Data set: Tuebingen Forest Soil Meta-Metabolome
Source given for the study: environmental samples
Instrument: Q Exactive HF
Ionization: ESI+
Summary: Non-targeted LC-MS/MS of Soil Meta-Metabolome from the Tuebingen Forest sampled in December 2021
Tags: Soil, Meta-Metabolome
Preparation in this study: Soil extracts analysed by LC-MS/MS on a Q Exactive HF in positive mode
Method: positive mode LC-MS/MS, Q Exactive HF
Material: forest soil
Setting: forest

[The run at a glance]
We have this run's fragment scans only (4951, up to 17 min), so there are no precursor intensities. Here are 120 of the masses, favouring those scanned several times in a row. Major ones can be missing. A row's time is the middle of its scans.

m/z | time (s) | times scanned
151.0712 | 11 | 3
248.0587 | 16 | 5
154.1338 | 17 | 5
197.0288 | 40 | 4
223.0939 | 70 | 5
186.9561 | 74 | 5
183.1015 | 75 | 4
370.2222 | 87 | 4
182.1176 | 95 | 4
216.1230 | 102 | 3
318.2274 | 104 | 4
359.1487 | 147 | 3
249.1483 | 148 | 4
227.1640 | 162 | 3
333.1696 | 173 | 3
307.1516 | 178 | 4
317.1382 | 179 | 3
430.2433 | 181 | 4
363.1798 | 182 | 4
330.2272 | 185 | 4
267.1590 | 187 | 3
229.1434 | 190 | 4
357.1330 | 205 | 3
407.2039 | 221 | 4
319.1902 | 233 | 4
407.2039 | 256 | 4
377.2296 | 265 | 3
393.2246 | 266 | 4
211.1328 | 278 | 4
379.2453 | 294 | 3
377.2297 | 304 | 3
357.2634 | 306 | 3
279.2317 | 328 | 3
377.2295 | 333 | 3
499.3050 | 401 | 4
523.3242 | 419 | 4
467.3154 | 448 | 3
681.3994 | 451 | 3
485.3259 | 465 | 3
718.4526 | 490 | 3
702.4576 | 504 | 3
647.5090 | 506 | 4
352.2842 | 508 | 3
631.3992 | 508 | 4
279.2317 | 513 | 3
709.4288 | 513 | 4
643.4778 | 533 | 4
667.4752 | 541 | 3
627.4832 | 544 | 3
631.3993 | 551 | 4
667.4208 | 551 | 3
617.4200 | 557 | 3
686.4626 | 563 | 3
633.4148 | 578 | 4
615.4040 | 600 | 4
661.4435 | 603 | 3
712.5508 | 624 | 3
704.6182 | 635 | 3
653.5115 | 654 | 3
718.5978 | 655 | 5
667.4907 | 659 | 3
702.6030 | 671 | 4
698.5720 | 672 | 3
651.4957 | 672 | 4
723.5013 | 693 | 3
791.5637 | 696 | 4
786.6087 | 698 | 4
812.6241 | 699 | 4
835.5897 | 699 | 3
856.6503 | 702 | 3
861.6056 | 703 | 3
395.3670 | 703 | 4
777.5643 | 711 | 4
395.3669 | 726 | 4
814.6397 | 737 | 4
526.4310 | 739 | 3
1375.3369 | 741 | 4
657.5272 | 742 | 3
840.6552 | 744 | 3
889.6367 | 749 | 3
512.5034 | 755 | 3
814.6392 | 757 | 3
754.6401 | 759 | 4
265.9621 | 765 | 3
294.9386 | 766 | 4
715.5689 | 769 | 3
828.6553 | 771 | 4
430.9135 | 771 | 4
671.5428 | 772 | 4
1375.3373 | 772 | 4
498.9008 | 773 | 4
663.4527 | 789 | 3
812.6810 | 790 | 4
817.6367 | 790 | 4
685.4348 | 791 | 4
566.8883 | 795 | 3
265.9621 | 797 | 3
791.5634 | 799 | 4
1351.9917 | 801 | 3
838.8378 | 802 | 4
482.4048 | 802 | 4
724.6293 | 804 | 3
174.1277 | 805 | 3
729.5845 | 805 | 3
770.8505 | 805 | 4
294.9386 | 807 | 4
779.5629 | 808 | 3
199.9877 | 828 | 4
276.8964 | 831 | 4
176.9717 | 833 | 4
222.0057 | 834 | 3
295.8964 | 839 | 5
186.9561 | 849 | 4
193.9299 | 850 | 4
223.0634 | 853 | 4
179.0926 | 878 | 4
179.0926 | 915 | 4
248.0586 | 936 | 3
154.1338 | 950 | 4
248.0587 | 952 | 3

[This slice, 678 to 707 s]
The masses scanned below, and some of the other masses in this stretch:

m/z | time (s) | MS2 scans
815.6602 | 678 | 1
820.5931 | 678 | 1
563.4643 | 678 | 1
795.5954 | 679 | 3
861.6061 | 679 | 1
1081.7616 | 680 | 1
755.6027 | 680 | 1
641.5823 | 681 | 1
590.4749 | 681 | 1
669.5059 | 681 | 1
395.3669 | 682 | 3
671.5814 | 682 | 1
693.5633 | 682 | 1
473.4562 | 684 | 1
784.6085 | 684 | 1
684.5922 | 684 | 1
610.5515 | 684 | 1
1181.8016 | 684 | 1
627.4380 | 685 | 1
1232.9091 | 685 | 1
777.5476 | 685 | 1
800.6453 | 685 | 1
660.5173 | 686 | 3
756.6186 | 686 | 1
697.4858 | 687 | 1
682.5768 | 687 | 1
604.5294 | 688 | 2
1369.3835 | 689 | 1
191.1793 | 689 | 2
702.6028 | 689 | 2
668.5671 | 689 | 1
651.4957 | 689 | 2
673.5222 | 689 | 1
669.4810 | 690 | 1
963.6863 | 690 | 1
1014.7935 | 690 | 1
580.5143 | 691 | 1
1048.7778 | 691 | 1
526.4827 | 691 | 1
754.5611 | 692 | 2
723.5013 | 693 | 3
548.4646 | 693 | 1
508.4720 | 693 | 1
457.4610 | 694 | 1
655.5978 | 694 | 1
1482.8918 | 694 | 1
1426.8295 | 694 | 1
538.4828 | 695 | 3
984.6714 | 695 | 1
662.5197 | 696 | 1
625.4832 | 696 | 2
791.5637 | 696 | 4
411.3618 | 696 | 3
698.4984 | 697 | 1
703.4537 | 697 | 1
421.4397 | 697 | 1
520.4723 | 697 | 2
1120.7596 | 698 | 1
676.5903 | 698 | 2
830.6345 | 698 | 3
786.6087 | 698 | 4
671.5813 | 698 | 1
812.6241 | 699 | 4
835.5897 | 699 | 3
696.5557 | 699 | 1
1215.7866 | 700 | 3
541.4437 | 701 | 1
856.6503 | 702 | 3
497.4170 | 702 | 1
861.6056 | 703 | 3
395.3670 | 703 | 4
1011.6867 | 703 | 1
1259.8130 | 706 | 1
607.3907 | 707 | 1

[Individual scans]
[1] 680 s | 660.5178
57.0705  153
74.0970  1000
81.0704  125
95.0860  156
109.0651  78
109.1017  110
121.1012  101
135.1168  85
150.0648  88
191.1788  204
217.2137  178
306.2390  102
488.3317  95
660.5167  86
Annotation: Tentative composition C38H71NNaO6+. This ion alone may not settle the call. Confidence 0.70.
Assigned peaks:
  57.0705 = C4H9+
  74.0970 = C4H12N+
  81.0704 = C6H9+
  95.0860 = C7H11+
  109.0651 = C7H9O+
  109.1017 = C8H13+
  191.1788 = C14H23+
  660.5167 = C38H71NNaO6+ (precursor)

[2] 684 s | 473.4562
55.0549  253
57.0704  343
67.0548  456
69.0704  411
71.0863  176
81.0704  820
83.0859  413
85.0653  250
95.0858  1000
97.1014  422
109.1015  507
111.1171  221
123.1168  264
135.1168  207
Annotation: C29H61O4+; most likely C29H60O4 as [M+H]+. No structure assigned. Confidence 0.94.
Assigned peaks:
  55.0549 = C4H7+
  57.0704 = C4H9+
  67.0548 = C5H7+
  69.0704 = C5H9+
  71.0863 = C5H11+
  81.0704 = C6H9+
  83.0859 = C6H11+
  85.0653 = C5H9O+
  95.0858 = C7H11+
  97.1014 = C7H13+
  109.1015 = C8H13+
  111.1171 = C8H15+

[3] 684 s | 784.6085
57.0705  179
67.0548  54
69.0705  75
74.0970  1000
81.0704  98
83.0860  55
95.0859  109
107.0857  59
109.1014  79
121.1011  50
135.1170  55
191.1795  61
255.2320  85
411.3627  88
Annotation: By mass alone: 109.1014 C8H13+, 107.0857 C8H11+, 95.0859 C7H11+, 83.0860 C6H11+, 81.0704 C6H9+, 74.0970 C4H12N+, 67.0548 C5H7+. No confident formula. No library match.

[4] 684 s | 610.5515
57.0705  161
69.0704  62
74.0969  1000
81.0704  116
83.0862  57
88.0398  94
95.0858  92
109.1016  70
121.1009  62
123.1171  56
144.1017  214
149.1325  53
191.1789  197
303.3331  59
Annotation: By mass alone: 149.1325 C11H17+, 144.1017 C7H14NO2+, 109.1016 C8H13+, 95.0858 C7H11+, 88.0398 C3H6NO2+, 81.0704 C6H9+, 74.0969 C4H12N+, 69.0704 C5H9+. No confident formula. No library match.

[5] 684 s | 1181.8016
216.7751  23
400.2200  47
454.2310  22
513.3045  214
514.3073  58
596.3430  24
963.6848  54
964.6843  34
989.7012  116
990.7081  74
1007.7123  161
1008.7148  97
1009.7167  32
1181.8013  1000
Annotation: No confident formula. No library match.

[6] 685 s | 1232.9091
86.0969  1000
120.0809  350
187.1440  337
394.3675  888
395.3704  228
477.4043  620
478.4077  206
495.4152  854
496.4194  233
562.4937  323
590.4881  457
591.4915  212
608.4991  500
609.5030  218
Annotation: By mass alone: 120.0809 C8H10N+, 86.0969 C5H12N+. No confident formula. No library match.

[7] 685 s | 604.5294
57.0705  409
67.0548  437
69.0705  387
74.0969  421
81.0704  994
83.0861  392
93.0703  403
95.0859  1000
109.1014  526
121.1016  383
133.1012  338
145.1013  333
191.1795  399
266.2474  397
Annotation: The ion is C38H70NO4+. Confidence 0.97.
Assigned peaks:
  57.0705 = C4H9+
  67.0548 = C5H7+
  69.0705 = C5H9+
  81.0704 = C6H9+
  83.0861 = C6H11+
  93.0703 = C7H9+
  95.0859 = C7H11+
  109.1014 = C8H13+
  191.1795 = C14H23+
  266.2474 = C17H32NO+

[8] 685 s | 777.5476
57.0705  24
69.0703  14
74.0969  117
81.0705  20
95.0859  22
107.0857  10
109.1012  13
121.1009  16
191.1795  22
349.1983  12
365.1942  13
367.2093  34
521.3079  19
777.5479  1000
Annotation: Tentative composition C40H82KO11+. This ion alone may not settle the call.

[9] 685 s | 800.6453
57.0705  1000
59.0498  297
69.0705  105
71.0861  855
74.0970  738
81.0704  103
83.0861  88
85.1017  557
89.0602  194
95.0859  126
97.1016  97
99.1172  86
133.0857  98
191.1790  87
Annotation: The ion is C42H90NO12+. Confidence 0.93.
Assigned peaks:
  57.0705 = C4H9+
  59.0498 = C3H7O+
  69.0705 = C5H9+
  71.0861 = C5H11+
  81.0704 = C6H9+
  83.0861 = C6H11+
  85.1017 = C6H13+
  95.0859 = C7H11+
  97.1016 = C7H13+
  99.1172 = C7H15+
  191.1790 = C14H23+

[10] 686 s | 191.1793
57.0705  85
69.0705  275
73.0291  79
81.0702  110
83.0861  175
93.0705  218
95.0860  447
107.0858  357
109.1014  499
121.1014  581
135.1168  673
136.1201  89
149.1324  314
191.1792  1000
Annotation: The ion is C14H23+. Confidence 1.00.
Assigned peaks:
  57.0705 = C4H9+ (loss of C10H14)
  69.0705 = C5H9+ (loss of C9H14)
  81.0702 = C6H9+ (loss of C8H14)
  83.0861 = C6H11+ (loss of C8H12)
  93.0705 = C7H9+ (loss of C7H14)
  95.0860 = C7H11+ (loss of C7H12)
  107.0858 = C8H11+ (loss of C6H12)
  109.1014 = C8H13+ (loss of C6H10)
  149.1324 = C11H17+ (loss of C3H6)
  191.1792 = C14H23+ (precursor)

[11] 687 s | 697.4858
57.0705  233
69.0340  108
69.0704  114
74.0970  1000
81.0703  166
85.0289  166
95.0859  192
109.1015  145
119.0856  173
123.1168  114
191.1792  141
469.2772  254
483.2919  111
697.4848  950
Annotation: By mass alone: 119.0856 C9H11+, 109.1015 C8H13+, 95.0859 C7H11+, 85.0289 C4H5O2+, 81.0703 C6H9+, 74.0970 C4H12N+, 69.0704 C5H9+, 69.0340 C4H5O+. No confident formula. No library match.

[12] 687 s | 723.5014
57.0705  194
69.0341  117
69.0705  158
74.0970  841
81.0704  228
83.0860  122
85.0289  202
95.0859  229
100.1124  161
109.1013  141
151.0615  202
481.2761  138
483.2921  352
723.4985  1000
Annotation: By mass alone: 151.0615 C6H7N4O+, 109.1013 C8H13+, 100.1124 C6H14N+, 95.0859 C7H11+, 85.0289 C4H5O2+, 83.0860 C6H11+, 81.0704 C6H9+, 74.0970 C4H12N+. Tentative formulas, best first: C37H67N6O8+ 0.18. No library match.

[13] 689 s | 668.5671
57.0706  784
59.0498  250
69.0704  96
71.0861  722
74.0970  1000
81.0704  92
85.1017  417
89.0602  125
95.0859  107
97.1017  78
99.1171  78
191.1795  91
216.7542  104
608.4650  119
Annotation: The ion is C36H78NO9+. Confidence 0.95.
Assigned peaks:
  57.0706 = C4H9+
  59.0498 = C3H7O+
  69.0704 = C5H9+
  71.0861 = C5H11+
  81.0704 = C6H9+
  85.1017 = C6H13+
  95.0859 = C7H11+
  97.1017 = C7H13+
  99.1171 = C7H15+
  191.1795 = C14H23+

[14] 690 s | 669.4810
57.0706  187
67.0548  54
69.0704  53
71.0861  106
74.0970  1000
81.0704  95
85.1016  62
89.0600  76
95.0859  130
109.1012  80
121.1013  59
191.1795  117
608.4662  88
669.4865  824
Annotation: By mass alone: 109.1012 C8H13+, 95.0859 C7H11+, 89.0600 C4H9O2+, 85.1016 C6H13+, 81.0704 C6H9+, 74.0970 C4H12N+, 69.0704 C5H9+, 67.0548 C5H7+. Tentative formulas, best first: C33H70N2O9P+ 0.45. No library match.

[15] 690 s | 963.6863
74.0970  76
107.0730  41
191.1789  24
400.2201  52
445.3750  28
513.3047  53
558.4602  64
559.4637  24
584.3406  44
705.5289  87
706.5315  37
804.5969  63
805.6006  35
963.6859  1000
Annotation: No confident formula. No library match.

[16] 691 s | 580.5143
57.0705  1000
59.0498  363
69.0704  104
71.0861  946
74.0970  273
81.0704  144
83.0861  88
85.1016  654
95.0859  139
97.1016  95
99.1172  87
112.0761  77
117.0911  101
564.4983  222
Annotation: The ion is C32H70NO7+. Confidence 0.95.
Assigned peaks:
  57.0705 = C4H9+
  59.0498 = C3H7O+
  69.0704 = C5H9+
  71.0861 = C5H11+
  81.0704 = C6H9+
  83.0861 = C6H11+
  85.1016 = C6H13+
  95.0859 = C7H11+
  97.1016 = C7H13+
  99.1172 = C7H15+
  117.0911 = C6H13O2+

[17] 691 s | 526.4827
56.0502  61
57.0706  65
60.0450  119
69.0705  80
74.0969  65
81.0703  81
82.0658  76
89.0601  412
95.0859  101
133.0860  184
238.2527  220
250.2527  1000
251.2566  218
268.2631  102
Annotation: The ion is C32H64NO4+. Confidence 1.00.
Assigned peaks:
  56.0502 = C3H6N+
  57.0706 = C4H9+
  60.0450 = C2H6NO+
  69.0705 = C5H9+
  74.0969 = C4H12N+
  81.0703 = C6H9+
  82.0658 = C5H8N+
  95.0859 = C7H11+
  238.2527 = C16H32N+
  250.2527 = C17H32N+
  268.2631 = C17H34NO+

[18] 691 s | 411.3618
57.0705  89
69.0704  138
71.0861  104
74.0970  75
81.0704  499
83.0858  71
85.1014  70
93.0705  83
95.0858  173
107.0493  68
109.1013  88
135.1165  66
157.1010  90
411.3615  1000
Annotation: The ion is C29H47O+. Confidence 1.00.
Assigned peaks:
  57.0705 = C4H9+
  69.0704 = C5H9+
  71.0861 = C5H11+
  81.0704 = C6H9+
  83.0858 = C6H11+
  85.1014 = C6H13+
  93.0705 = C7H9+
  95.0858 = C7H11+
  107.0493 = C7H7O+
  109.1013 = C8H13+
  411.3615 = C29H47O+ (precursor)

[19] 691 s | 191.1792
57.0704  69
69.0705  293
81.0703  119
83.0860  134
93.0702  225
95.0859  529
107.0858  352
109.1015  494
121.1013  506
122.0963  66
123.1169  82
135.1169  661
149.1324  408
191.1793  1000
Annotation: The ion is C14H23+. Confidence 1.00.
Assigned peaks:
  57.0704 = C4H9+ (loss of C10H14)
  69.0705 = C5H9+ (loss of C9H14)
  81.0703 = C6H9+ (loss of C8H14)
  83.0860 = C6H11+ (loss of C8H12)
  93.0702 = C7H9+ (loss of C7H14)
  95.0859 = C7H11+ (loss of C7H12)
  107.0858 = C8H11+ (loss of C6H12)
  109.1015 = C8H13+ (loss of C6H10)
  149.1324 = C11H17+ (loss of C3H6)
  191.1793 = C14H23+ (precursor)

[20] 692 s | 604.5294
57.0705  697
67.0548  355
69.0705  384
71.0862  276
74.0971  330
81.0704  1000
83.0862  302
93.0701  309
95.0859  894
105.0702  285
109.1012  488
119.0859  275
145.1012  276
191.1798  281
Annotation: The ion is C38H70NO4+. Confidence 0.97.
Assigned peaks:
  57.0705 = C4H9+
  67.0548 = C5H7+
  69.0705 = C5H9+
  71.0862 = C5H11+
  81.0704 = C6H9+
  83.0862 = C6H11+
  93.0701 = C7H9+
  95.0859 = C7H11+
  105.0702 = C8H9+
  109.1012 = C8H13+
  119.0859 = C9H11+
  191.1798 = C14H23+

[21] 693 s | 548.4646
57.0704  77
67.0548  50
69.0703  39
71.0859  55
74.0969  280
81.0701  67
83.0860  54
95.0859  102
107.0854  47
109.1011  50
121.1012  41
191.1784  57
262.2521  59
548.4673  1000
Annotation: Tentatively the lipid Cer 32:1;O3 (C32H63NO4, [M+Na]+). This ion alone may not settle the call. Confidence 0.77.
Assigned peaks:
  57.0704 = C4H9+
  67.0548 = C5H7+
  69.0703 = C5H9+
  71.0859 = C5H11+
  74.0969 = C4H12N+
  81.0701 = C6H9+
  83.0860 = C6H11+
  95.0859 = C7H11+
  107.0854 = C8H11+
  109.1011 = C8H13+
  548.4673 = C32H63NNaO4+ (precursor)

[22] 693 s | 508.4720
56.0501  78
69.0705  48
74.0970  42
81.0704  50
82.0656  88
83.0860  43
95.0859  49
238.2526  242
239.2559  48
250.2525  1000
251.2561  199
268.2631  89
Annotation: Lipid Cer 32:2;O2 (C32H61NO3, [M+H]+); chains and positions are not fixed. Confidence 0.93.
Assigned peaks:
  56.0501 = C3H6N+
  69.0705 = C5H9+
  74.0970 = C4H12N+
  81.0704 = C6H9+
  82.0656 = C5H8N+
  83.0860 = C6H11+
  95.0859 = C7H11+
  238.2526 = C16H32N+
  250.2525 = C17H32N+
  268.2631 = C17H34NO+

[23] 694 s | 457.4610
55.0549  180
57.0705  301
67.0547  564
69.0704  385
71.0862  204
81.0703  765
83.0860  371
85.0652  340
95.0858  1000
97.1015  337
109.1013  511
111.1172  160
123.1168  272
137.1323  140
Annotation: C29H61O3+; most likely C29H60O3 as [M+H]+. No structure assigned. Confidence 0.92. Likely class: Fatty Acyls.
Assigned peaks:
  55.0549 = C4H7+
  57.0705 = C4H9+
  67.0547 = C5H7+
  69.0704 = C5H9+
  71.0862 = C5H11+
  81.0703 = C6H9+
  83.0860 = C6H11+
  85.0652 = C5H9O+
  95.0858 = C7H11+
  97.1015 = C7H13+
  109.1013 = C8H13+
  111.1172 = C8H15+
  137.1323 = C10H17+

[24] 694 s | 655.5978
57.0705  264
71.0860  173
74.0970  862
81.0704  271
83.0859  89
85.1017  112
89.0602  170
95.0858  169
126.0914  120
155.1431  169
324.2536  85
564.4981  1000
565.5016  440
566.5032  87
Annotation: By mass alone: 155.1431 C10H19O+, 126.0914 C7H12NO+, 95.0858 C7H11+, 89.0602 C4H9O2+, 85.1017 C6H13+, 83.0859 C6H11+, 81.0704 C6H9+, 74.0970 C4H12N+, 71.0860 C5H11+. No confident formula. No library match.

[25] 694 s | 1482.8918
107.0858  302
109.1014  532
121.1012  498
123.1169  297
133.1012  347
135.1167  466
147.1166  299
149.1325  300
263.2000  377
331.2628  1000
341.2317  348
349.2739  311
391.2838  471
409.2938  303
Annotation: By mass alone: 149.1325 C11H17+, 109.1014 C8H13+, 107.0858 C8H11+. No confident formula. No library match.

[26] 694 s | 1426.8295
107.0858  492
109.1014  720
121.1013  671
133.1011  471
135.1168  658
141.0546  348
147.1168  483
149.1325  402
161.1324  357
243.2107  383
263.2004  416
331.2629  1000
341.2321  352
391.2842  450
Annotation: By mass alone: 161.1324 C12H17+, 149.1325 C11H17+, 141.0546 C7H9O3+, 109.1014 C8H13+, 107.0858 C8H11+. No confident formula. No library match.

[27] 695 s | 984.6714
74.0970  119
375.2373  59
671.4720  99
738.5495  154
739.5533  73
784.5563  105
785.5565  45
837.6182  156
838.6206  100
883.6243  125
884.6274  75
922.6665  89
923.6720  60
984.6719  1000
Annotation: By mass alone: 74.0970 C4H12N+. No confident formula. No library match.

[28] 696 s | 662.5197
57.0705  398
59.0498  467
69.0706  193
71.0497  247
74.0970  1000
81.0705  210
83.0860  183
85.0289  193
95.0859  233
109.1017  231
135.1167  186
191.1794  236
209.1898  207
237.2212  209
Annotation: By mass alone: 109.1017 C8H13+, 95.0859 C7H11+, 85.0289 C4H5O2+, 83.0860 C6H11+, 74.0970 C4H12N+, 71.0497 C4H7O+. No confident formula. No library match.

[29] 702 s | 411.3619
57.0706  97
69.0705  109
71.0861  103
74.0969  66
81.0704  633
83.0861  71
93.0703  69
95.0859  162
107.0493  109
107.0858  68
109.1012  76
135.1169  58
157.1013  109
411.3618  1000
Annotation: The ion is C29H47O+. Confidence 1.00.
Assigned peaks:
  57.0706 = C4H9+
  69.0705 = C5H9+
  71.0861 = C5H11+
  81.0704 = C6H9+
  83.0861 = C6H11+
  93.0703 = C7H9+
  95.0859 = C7H11+
  107.0493 = C7H7O+
  107.0858 = C8H11+
  109.1012 = C8H13+
  411.3618 = C29H47O+ (precursor)

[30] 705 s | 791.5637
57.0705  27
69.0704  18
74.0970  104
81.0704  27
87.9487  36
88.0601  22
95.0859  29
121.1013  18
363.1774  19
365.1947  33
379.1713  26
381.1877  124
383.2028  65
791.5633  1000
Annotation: Tentative composition C41H84KO11+. This ion alone may not settle the call.

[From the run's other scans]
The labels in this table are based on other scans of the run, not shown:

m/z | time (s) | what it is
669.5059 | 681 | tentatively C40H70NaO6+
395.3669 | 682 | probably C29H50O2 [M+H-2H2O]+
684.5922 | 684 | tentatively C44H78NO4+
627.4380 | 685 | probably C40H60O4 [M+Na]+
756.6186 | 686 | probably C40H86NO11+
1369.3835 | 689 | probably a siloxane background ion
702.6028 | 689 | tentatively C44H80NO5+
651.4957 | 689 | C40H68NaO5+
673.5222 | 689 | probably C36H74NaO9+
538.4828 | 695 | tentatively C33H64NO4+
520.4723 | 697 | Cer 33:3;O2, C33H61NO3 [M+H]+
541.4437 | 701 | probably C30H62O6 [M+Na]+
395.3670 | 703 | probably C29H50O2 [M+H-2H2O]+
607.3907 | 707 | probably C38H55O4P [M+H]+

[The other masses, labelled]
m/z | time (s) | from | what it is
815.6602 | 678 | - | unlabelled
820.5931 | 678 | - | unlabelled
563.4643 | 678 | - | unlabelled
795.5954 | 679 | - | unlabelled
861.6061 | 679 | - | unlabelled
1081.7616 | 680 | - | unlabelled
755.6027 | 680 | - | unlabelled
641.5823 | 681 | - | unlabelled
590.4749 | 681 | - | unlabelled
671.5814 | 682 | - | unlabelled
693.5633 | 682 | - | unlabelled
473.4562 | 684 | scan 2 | probably C29H60O4 [M+H]+
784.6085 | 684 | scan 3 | unlabelled
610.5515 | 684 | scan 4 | unlabelled
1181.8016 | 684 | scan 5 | unlabelled
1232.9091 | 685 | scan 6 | unlabelled
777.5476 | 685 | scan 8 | tentatively C40H82KO11+
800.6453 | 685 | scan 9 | C42H90NO12+
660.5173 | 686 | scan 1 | tentatively C38H71NNaO6+
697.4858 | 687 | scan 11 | unlabelled
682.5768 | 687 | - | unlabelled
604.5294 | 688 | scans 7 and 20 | C38H70NO4+
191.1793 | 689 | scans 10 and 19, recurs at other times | C14H23+ (perhaps background, or a peak's tail)
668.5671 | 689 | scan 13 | C36H78NO9+
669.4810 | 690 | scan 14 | unlabelled
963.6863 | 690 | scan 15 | unlabelled
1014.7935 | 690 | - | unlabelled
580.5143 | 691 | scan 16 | C32H70NO7+
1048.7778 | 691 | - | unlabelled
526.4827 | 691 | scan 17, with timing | probably [M+H]+ of the molecule that gives 548.4646 (tentatively Cer 32:1;O3)
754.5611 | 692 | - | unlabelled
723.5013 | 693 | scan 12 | unlabelled
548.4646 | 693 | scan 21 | tentatively Cer 32:1;O3, C32H63NO4 [M+Na]+
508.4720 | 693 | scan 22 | Cer 32:2;O2, C32H61NO3 [M+H]+
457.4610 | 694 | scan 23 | probably C29H60O3 [M+H]+
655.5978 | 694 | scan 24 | unlabelled
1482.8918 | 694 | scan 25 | unlabelled
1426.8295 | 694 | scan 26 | unlabelled
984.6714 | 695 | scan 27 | unlabelled
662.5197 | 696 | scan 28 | unlabelled
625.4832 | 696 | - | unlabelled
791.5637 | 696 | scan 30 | tentatively C41H84KO11+
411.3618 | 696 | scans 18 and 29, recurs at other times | C29H47O+ (perhaps background, or a peak's tail)
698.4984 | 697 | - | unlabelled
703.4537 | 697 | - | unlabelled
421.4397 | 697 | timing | probably [M+H-2H2O]+ of the molecule that gives 457.4610 (C29H60O3)
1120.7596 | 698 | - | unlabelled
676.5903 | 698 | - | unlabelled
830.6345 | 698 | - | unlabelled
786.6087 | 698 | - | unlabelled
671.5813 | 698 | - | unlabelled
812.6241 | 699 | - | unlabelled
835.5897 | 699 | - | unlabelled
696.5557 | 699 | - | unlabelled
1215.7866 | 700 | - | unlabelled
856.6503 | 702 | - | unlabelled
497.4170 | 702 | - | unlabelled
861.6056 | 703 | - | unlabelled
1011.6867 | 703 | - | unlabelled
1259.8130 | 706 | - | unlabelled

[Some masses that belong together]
- At 693 s, 2 masses probably come from one molecule, tentatively Cer 32:1;O3 (C32H63NO4): 548.4646 [M+Na]+ and 526.4827 [M+H]+.
- At 694 s, 2 masses probably come from one molecule, C29H60O3: 457.4610 [M+H]+ and 421.4397 [M+H-2H2O]+.